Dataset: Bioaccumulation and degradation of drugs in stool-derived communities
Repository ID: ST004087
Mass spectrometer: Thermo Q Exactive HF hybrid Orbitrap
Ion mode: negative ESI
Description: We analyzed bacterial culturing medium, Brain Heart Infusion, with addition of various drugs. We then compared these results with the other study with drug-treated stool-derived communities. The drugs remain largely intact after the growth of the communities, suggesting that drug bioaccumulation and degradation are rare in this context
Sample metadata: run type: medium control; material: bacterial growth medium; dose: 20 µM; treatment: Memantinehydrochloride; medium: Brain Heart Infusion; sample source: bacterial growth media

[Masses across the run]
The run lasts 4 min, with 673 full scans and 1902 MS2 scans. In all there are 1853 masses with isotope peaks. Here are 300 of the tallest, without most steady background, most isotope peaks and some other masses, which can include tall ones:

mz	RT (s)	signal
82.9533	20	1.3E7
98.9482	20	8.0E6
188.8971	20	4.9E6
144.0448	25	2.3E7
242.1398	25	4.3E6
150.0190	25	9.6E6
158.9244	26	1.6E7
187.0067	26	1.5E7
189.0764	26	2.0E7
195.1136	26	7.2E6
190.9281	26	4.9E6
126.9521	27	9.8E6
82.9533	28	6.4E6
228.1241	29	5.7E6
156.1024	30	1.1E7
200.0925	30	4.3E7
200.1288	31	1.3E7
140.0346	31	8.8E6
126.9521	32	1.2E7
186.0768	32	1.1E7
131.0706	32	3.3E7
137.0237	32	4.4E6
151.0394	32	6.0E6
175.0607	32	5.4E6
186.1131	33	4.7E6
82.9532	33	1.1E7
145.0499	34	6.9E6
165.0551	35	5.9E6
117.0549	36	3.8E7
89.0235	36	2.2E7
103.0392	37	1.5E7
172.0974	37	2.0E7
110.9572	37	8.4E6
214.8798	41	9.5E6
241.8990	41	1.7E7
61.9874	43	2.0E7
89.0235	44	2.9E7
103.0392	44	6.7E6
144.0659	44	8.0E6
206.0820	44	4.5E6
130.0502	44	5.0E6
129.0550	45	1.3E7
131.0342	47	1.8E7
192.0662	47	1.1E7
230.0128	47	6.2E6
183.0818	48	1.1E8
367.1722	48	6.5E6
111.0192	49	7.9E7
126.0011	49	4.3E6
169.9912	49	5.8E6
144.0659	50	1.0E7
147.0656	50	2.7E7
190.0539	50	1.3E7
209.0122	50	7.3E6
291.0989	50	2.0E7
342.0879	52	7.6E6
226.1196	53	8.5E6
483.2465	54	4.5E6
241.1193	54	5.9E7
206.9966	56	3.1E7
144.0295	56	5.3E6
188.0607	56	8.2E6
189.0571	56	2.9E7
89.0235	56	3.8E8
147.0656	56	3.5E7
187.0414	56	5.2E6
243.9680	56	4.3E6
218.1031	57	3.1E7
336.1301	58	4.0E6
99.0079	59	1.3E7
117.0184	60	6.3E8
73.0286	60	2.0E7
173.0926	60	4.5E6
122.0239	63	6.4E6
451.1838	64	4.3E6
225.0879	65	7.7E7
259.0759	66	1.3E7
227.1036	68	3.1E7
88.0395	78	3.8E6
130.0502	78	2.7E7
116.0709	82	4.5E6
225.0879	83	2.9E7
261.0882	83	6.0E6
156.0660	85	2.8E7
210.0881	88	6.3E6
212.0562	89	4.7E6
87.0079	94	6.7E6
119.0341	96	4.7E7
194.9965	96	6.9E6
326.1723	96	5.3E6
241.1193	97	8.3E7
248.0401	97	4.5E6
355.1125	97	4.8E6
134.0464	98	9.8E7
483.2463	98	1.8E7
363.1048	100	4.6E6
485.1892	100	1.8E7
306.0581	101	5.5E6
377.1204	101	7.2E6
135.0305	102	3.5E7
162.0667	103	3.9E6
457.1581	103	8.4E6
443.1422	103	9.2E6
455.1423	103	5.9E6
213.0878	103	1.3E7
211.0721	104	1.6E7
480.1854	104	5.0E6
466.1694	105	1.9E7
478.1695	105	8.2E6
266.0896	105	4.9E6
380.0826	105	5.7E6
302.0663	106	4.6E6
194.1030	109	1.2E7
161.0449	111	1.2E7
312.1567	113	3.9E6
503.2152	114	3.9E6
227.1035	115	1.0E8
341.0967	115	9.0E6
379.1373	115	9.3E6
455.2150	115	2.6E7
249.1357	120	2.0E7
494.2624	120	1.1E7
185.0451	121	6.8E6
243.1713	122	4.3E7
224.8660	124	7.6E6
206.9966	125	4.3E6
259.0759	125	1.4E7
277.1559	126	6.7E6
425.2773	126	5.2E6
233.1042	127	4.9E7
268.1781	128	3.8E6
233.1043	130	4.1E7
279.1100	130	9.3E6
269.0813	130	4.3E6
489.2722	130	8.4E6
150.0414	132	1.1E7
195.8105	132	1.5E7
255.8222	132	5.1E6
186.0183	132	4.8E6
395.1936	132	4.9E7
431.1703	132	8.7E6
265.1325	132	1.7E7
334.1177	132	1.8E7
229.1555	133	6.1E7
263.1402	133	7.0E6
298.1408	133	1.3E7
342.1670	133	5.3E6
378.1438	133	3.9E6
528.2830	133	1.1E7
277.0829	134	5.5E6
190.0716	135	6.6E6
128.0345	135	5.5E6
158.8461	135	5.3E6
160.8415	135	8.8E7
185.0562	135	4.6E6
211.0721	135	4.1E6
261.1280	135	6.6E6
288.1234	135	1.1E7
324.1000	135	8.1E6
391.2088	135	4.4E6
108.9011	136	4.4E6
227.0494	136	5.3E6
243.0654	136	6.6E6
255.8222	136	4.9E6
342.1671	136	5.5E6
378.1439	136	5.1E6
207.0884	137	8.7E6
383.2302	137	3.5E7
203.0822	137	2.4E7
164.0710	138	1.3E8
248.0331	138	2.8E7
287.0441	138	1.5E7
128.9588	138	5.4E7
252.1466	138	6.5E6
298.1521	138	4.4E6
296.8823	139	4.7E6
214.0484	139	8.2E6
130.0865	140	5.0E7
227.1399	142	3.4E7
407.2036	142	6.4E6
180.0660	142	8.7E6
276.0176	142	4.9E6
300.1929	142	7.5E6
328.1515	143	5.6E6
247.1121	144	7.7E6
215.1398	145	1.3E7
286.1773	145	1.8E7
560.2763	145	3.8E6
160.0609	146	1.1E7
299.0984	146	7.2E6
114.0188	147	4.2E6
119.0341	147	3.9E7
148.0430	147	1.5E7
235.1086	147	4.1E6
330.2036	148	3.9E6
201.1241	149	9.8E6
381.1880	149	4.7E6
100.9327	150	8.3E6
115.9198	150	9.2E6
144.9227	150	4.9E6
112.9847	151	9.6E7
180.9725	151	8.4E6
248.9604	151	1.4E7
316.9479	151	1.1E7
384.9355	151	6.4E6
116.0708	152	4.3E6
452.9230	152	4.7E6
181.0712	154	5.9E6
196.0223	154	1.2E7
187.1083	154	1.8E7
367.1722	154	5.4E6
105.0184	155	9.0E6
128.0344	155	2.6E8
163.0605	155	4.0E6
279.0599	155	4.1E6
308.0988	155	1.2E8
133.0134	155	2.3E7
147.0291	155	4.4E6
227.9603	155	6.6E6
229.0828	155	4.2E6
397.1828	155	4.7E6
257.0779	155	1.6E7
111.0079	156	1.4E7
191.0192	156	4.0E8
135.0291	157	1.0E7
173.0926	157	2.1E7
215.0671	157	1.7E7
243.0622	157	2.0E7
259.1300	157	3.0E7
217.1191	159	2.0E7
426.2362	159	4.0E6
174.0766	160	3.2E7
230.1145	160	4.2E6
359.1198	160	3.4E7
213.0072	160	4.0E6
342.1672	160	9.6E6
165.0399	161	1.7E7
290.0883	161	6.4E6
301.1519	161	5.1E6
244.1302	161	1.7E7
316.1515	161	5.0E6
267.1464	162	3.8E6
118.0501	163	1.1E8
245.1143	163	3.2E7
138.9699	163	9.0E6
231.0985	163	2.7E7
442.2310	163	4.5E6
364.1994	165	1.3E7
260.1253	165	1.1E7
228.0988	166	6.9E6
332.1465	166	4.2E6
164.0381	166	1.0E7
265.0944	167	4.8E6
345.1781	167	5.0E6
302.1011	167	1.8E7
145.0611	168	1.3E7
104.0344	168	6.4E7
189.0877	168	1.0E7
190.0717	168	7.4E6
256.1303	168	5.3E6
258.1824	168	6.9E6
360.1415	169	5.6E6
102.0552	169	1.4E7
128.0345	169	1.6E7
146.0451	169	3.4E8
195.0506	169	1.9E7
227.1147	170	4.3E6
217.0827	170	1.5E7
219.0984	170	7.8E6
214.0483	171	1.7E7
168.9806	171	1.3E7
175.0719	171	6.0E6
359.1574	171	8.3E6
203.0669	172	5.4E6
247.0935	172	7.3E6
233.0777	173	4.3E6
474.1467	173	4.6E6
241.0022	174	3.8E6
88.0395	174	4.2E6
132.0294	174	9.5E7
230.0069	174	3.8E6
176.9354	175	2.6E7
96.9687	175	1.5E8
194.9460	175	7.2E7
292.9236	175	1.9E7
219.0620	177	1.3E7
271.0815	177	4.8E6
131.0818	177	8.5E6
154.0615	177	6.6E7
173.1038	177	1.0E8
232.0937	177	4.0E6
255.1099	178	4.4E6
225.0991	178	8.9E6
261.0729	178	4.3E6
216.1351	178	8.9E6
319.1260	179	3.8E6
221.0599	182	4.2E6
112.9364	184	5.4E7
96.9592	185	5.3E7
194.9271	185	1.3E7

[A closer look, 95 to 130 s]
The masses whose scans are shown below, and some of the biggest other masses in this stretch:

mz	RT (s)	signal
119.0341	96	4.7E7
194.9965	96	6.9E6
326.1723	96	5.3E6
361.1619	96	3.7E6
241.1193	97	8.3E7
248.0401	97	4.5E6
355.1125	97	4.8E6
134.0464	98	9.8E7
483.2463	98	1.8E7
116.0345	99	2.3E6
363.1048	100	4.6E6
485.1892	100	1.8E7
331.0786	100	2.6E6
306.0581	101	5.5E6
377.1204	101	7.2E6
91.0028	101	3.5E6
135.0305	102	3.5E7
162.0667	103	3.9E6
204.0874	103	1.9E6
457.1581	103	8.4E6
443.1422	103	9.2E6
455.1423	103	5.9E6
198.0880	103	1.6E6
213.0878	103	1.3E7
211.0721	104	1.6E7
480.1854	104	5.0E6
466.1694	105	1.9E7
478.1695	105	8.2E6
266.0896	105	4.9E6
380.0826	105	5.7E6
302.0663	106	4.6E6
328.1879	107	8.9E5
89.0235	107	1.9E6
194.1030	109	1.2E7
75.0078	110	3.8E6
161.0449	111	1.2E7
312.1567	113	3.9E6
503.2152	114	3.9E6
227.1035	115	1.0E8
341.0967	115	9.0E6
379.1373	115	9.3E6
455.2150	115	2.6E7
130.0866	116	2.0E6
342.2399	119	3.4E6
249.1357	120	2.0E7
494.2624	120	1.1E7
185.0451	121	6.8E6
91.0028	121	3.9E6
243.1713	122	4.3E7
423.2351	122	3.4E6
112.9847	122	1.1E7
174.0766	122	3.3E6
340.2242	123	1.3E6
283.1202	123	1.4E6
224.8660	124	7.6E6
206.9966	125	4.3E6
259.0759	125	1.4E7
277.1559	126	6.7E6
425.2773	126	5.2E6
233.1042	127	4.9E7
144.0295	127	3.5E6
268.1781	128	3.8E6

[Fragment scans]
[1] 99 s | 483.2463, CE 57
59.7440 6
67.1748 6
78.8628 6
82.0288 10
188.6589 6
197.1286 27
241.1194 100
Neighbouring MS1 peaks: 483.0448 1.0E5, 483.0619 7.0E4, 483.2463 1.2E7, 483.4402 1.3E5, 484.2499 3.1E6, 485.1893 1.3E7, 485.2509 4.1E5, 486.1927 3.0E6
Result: Best ion formula, uncertain: C22H35N4O8-. Estimated probability 0.60.
Peaks:
  82.0288 = C4H4NO-
  197.1286 = C10H17N2O2-

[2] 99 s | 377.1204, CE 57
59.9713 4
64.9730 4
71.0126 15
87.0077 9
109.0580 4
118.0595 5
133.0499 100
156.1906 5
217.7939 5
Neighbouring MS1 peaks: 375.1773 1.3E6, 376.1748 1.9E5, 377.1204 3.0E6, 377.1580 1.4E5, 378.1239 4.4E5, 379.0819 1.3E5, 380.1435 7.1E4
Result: Not annotated.

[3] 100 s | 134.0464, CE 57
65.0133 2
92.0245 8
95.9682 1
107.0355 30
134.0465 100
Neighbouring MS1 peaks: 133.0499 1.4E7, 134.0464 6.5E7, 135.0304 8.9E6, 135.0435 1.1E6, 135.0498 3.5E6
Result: [M-H]- of C5H5N5; best candidate, uncertain: Adenine, Nc1nc[nH]c2ncnc1-2. This scan alone may not settle the call. Estimated probability 0.61.
Peaks:
  65.0133 = C3HN2-
  92.0245 = C4H2N3-
  107.0355 = C4H3N4-
  134.0465 = precursor
Ranked candidates for C5H5N5 [M-H]-:
  Adenine, Nc1nc[nH]c2ncnc1-2, p=61%
  other, p=39%

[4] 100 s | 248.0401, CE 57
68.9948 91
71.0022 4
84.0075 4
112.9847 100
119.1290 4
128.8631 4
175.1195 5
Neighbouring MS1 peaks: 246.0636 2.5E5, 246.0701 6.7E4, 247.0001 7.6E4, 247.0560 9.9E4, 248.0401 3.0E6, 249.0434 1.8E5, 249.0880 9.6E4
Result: Elutes with scan 3, and together they fit one molecule, C5H5N5, as [M-H]- there and [M+CF3COO]- here. Likely Adenine, Nc1nc[nH]c2ncnc1-2 (C5H5N5, [M+CF3COO]-). Another ion of the same compound would help confirm this. Estimated probability 0.88.
Peaks:
  68.9948 = CF3-
  112.9847 = C2F3O2-

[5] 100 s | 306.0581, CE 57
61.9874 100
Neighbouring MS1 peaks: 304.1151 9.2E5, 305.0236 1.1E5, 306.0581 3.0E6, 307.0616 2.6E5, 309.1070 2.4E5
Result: Reads as inorganic or metal-containing ion. Estimated probability 0.65.

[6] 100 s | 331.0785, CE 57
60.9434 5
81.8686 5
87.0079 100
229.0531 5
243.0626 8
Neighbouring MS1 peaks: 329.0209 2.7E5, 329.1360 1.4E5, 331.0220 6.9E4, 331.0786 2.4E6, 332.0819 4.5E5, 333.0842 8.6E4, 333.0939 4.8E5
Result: Tentative formulas, best first: C10H20O10P- 0.52; C12H15N2O9- 0.26. The first would be C10H21O10P as [M-H]-. Under C10H20O10P-: fragments: 243.0626 C7H16O7P-, 87.0079 C3H3O3-.

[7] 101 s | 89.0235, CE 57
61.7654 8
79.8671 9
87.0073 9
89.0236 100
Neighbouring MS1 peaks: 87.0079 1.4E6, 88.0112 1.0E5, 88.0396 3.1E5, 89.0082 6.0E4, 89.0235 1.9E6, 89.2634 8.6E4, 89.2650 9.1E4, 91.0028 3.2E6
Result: Composition C3H5O3-; not identified further. This scan alone may not settle the call.

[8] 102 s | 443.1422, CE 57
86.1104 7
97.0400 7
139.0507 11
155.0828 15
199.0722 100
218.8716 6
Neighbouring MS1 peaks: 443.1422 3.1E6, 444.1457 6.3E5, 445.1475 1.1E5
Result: Tentative formulas, best first: C17H23N4O10- 0.26.

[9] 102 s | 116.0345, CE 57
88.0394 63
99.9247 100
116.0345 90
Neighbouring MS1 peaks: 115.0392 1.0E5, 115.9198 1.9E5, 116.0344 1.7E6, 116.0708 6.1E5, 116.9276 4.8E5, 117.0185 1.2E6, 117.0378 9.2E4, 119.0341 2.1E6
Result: Composition C4H6NO3-; not identified further.

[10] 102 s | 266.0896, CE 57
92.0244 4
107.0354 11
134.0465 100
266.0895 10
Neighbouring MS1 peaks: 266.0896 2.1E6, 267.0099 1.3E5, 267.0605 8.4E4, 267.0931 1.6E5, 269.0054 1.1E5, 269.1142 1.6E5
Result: Likely Adenosine, Nc1ncnc2c1ncn2C1OC(CO)C(O)C1O (C10H13N5O4, [M-H]-). Estimated probability 0.78.
Peaks:
  92.0244 = C4H2N3-
  134.0465 = C5H4N5- deprotonated adenine
  266.0895 = precursor
Ranked candidates for C10H13N5O4 [M-H]-:
  Adenosine, Nc1ncnc2c1ncn2C1OC(CO)C(O)C1O, p=78%
  other, p=22%

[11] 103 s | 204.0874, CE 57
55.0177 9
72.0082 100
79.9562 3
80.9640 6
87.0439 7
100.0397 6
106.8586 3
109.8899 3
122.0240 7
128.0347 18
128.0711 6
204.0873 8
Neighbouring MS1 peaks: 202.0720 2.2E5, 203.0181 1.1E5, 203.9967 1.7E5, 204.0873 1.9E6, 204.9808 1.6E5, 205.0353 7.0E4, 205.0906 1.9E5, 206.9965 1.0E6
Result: Likely formula C8H15NO5 ([M-H]-, ion C8H14NO5-). Estimated probability 0.76. Class: Carboxylic acids and derivatives.
Peaks:
  55.0177 = C3H3O-
  72.0082 = C2H2NO2-
  87.0439 = C4H7O2-
  100.0397 = C4H6NO2-
  122.0240 = C6H4NO2-
  128.0347 = C5H6NO3-
  128.0711 = C6H10NO2-
  204.0873 = precursor
Ranked candidates for C8H15NO5 [M-H]-:
  COC(=O)C(C)NC(C(=O)O)C(C)O (in silico), p=19%
  3-hydroxy-2-(2-methoxypropanoylamino)butanoic acid, COC(C)C(=O)NC(C(=O)O)C(C)O, p=6%
  CC1(C)OCC(C(O)C(N)C(=O)O)O1, p=3%
  other, p=72%

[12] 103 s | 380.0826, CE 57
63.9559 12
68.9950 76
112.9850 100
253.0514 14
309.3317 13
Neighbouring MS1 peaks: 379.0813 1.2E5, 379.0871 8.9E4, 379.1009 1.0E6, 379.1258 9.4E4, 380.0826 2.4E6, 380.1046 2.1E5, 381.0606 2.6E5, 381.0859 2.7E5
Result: Appears at about the same time as scan 10, and together they fit one molecule, C10H13N5O4, as [M-H]- there and [M+CF3COO]- here. Likely Adenosine, Nc1ncnc2c1ncn2C1OC(CO)C(O)C1O (C10H13N5O4, [M+CF3COO]-). Another ion of the same compound would help confirm this. Estimated probability 0.73.
Peaks:
  68.9950 = CF3-
  112.9850 = C2F3O2-

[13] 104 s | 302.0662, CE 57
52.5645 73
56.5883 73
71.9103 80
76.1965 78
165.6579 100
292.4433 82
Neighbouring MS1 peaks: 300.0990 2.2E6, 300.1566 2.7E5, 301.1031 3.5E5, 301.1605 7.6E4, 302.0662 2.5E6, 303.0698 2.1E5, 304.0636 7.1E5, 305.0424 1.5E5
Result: Comes out with scan 10, and the two masses fit one molecule, C10H13N5O4, as [M-H]- there and [M+Cl]- here. That would make the ion C10H13ClN5O4-.

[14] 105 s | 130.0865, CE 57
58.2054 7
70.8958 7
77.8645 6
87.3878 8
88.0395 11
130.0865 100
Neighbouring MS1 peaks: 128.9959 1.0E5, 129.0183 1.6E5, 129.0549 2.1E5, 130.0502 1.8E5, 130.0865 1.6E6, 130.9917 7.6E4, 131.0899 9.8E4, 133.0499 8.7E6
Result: Composition C6H12NO2-; not identified further. This scan alone may not settle the call.

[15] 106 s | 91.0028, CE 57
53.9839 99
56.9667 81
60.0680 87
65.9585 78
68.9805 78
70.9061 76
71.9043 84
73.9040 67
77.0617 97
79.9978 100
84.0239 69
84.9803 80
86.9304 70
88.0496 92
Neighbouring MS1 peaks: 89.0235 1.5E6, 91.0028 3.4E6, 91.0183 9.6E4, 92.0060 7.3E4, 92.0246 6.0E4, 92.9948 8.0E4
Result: Reads as inorganic or metal-containing ion. Estimated probability 0.65.

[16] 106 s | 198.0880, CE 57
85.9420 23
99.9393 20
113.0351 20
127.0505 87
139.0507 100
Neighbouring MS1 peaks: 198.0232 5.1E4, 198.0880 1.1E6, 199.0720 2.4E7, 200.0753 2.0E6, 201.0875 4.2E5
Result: Best ion formula, uncertain: C8H12N3O3-. Estimated probability 0.64.
Peaks:
  113.0351 = C4H5N2O2-
  127.0505 = C5H7N2O2-
  139.0507 = C6H7N2O2-
Ranked candidates for C8H13N3O3 [M-H]-:
  C=C(NC(C)=O)C(=O)NC(C)C(N)=O (in silico), p=10%
  3-[(2S,5S)-5-methyl-3,6-dioxopiperazin-2-yl]propanamide, CC1NC(=O)C(CCC(N)=O)NC1=O, p=9%
  gamma-Glutamyl-beta-aminopropiononitrile, N#CCCNC(=O)CCC(N)C(=O)O, p=3%
  other, p=78%

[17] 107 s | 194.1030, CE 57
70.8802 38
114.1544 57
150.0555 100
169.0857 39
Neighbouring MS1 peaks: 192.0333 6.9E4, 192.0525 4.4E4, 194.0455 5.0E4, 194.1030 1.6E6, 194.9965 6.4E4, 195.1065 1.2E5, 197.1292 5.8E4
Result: Best ion formula, uncertain: C7H16NO5-. Some main peaks are unassigned, so the spectrum may be mixed.

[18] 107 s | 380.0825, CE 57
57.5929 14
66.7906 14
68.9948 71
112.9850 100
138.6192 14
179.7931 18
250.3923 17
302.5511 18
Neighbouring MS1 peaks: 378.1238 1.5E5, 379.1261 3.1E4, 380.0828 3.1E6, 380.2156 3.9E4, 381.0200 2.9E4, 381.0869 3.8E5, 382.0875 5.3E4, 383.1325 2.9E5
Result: Appears at about the same time as scan 10, and the two masses fit one molecule, C10H13N5O4, as [M-H]- there and [M+CF3COO]- here. Likely Adenosine, Nc1ncnc2c1ncn2C1OC(CO)C(O)C1O (C10H13N5O4, [M+CF3COO]-). Another ion of the same compound would help confirm this. Estimated probability 0.73.
Peaks:
  68.9948 = CF3-
  112.9850 = C2F3O2-

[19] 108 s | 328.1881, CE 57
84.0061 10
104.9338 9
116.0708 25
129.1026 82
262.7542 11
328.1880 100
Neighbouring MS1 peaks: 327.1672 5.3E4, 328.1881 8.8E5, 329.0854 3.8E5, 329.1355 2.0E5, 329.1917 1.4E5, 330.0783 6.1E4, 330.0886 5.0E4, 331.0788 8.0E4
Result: Best ion formula, uncertain: C15H26N3O5-. Estimated probability 0.56.
Peaks:
  116.0708 = C5H10NO2-
  129.1026 = C6H13N2O-
  328.1880 = precursor

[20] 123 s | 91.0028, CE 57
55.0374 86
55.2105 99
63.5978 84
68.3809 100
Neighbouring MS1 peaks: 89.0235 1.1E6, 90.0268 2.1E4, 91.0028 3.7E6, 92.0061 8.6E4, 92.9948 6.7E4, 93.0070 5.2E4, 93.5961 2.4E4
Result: Reads as inorganic or metal-containing ion. This scan alone may not settle the call. Estimated probability 0.78.

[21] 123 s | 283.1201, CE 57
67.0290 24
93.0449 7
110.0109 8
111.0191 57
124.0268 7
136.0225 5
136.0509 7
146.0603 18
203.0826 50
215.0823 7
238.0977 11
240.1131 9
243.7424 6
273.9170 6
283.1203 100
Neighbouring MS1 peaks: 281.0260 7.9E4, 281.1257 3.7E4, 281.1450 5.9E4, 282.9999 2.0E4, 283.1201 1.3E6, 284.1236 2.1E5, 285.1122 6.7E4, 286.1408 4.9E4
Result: Likely CYCLO(-HIS-PHE), O=C1NC(Cc2cnc[nH]2)C(=O)NC1Cc1ccccc1 or a close isomer (C15H16N4O2, [M-H]-). Estimated probability 0.73. Class: Carboxylic acids and derivatives.
Peaks:
  67.0290 = C3H3N2-
  93.0449 = C5H5N2-
  111.0191 = C4H3N2O2-
  136.0509 = C6H6N3O-
  146.0603 = C9H8NO-
  203.0826 = C11H11N2O2-
  215.0823 = C12H11N2O2-
  238.0977 = C14H12N3O-
  240.1131 = C14H14N3O-
  283.1203 = precursor

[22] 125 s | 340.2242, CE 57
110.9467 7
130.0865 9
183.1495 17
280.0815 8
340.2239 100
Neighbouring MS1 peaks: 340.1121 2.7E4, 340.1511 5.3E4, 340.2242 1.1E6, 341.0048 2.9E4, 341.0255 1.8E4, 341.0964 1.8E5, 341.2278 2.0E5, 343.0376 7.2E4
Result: [M-H]- of C17H31N3O4; a weak lead is diprotin A, CCC(C)C(N)C(=O)N1CCCC1C(=O)NC(C(=O)O)C(C)CC or something close to it. Estimated probability 0.51.
Peaks:
  130.0865 = C6H12NO2-
  183.1495 = C10H19N2O-
  340.2239 = precursor

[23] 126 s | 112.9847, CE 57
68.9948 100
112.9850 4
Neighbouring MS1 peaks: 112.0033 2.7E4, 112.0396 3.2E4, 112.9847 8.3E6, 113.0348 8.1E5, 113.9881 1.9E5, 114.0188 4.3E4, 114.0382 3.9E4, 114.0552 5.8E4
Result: Likely Trifluoroacetic acid, O=C(O)C(F)(F)F (C2HF3O2, [M-H]-). Estimated probability 0.77. Class: Carboxylic acids and derivatives. This scan alone may not settle the call.
Peaks:
  68.9948 = CF3-
  112.9850 = precursor
Ranked candidates for C2HF3O2 [M-H]-:
  Trifluoroacetic acid, O=C(O)C(F)(F)F, p=77%
  other, p=23%

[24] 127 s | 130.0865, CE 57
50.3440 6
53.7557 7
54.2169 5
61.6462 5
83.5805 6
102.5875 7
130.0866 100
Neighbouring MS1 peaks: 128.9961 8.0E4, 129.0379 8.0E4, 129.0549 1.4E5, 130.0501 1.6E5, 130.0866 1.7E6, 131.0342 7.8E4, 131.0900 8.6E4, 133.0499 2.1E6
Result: Best ion formula, uncertain: C6H12NO2-. This scan alone may not settle the call.

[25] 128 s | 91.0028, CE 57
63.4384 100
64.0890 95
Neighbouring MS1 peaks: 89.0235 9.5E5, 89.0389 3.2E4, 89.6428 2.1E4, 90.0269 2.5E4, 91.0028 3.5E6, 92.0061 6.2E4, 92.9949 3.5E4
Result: Reads as inorganic or metal-containing ion. This scan alone may not settle the call. Estimated probability 0.78.

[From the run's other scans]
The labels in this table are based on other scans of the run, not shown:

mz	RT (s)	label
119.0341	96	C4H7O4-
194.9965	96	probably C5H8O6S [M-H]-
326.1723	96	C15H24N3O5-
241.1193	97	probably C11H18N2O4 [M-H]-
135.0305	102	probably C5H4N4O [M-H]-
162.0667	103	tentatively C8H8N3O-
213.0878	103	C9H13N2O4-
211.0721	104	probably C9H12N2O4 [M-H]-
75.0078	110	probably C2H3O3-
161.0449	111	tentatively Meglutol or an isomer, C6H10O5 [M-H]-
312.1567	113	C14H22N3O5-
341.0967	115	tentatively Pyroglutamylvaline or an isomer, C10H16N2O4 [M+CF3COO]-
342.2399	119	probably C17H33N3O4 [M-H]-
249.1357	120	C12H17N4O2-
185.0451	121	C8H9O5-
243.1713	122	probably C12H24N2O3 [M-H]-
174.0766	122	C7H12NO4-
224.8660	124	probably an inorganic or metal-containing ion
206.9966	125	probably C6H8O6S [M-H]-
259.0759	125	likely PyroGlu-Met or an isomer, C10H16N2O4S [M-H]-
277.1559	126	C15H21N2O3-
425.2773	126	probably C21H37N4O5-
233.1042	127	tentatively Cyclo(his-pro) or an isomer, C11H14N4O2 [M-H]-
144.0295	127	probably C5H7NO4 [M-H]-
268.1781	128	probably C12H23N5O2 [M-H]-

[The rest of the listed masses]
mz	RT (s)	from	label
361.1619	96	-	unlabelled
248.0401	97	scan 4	likely Adenine, C5H5N5 [M+CF3COO]-
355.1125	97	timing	probably [M+CF3COO]- of the molecule that gives 241.1193 (C11H18N2O4)
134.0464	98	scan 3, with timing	probably [M-H]- of the molecule that gives 248.0401 (likely Adenine)
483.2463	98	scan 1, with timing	probably [2M-H]- of the molecule that gives 241.1193 (C11H18N2O4)
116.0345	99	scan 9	probably C4H6NO3-
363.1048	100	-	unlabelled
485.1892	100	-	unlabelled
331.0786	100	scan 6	unlabelled
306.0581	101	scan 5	probably an inorganic or metal-containing ion
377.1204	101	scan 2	unlabelled
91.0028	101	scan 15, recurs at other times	probably an inorganic or metal-containing ion (perhaps background, or a peak's tail)
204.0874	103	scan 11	probably C8H15NO5 [M-H]-
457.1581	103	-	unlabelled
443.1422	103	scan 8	unlabelled
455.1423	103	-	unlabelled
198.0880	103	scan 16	tentatively C8H12N3O3-
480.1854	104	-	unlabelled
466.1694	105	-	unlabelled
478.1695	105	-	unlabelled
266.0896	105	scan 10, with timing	probably [M-H]- of the molecule that gives 380.0826 (likely Adenosine)
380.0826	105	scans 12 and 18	likely Adenosine, C10H13N5O4 [M+CF3COO]-
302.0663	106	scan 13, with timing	probably [M+Cl]- of the molecule that gives 380.0826 (likely Adenosine)
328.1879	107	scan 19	tentatively C15H26N3O5-
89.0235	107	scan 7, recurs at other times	probably C3H5O3- (perhaps background, or a peak's tail)
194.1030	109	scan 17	tentatively C7H16NO5- (the spectrum may be mixed)
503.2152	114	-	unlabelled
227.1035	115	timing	probably [M-H]- of the molecule that gives 341.0967 (tentatively Pyroglutamylvaline or an isomer)
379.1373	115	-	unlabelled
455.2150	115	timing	probably [2M-H]- of the molecule that gives 341.0967 (tentatively Pyroglutamylvaline or an isomer)
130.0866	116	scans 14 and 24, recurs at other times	probably C6H12NO2- (perhaps background, or a peak's tail)
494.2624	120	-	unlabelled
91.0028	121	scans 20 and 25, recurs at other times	probably an inorganic or metal-containing ion (perhaps background, or a peak's tail)
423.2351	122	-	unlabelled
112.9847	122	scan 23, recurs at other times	likely Trifluoroacetic acid, C2HF3O2 [M-H]-, usually a lab contaminant (perhaps background, or a peak's tail)
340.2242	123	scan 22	tentatively diprotin A or an isomer, C17H31N3O4 [M-H]-
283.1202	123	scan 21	likely CYCLO(-HIS-PHE) or an isomer, C15H16N4O2 [M-H]-

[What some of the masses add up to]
- At 97 s, 2 masses probably come from one molecule, likely Adenine (C5H5N5): 248.0401 [M+CF3COO]- and 134.0464 [M-H]-.
- At 97 s, 3 masses probably come from one molecule, C11H18N2O4: 241.1193 [M-H]-, 355.1125 [M+CF3COO]- and 483.2463 [2M-H]-.
- At 105 s, 3 masses probably come from one molecule, likely Adenosine (C10H13N5O4): 380.0826 [M+CF3COO]-, 266.0896 [M-H]- and 302.0663 [M+Cl]-.
- At 115 s, 3 masses probably come from one molecule, tentatively Pyroglutamylvaline or an isomer (C10H16N2O4): 341.0967 [M+CF3COO]-, 227.1035 [M-H]- and 455.2150 [2M-H]-.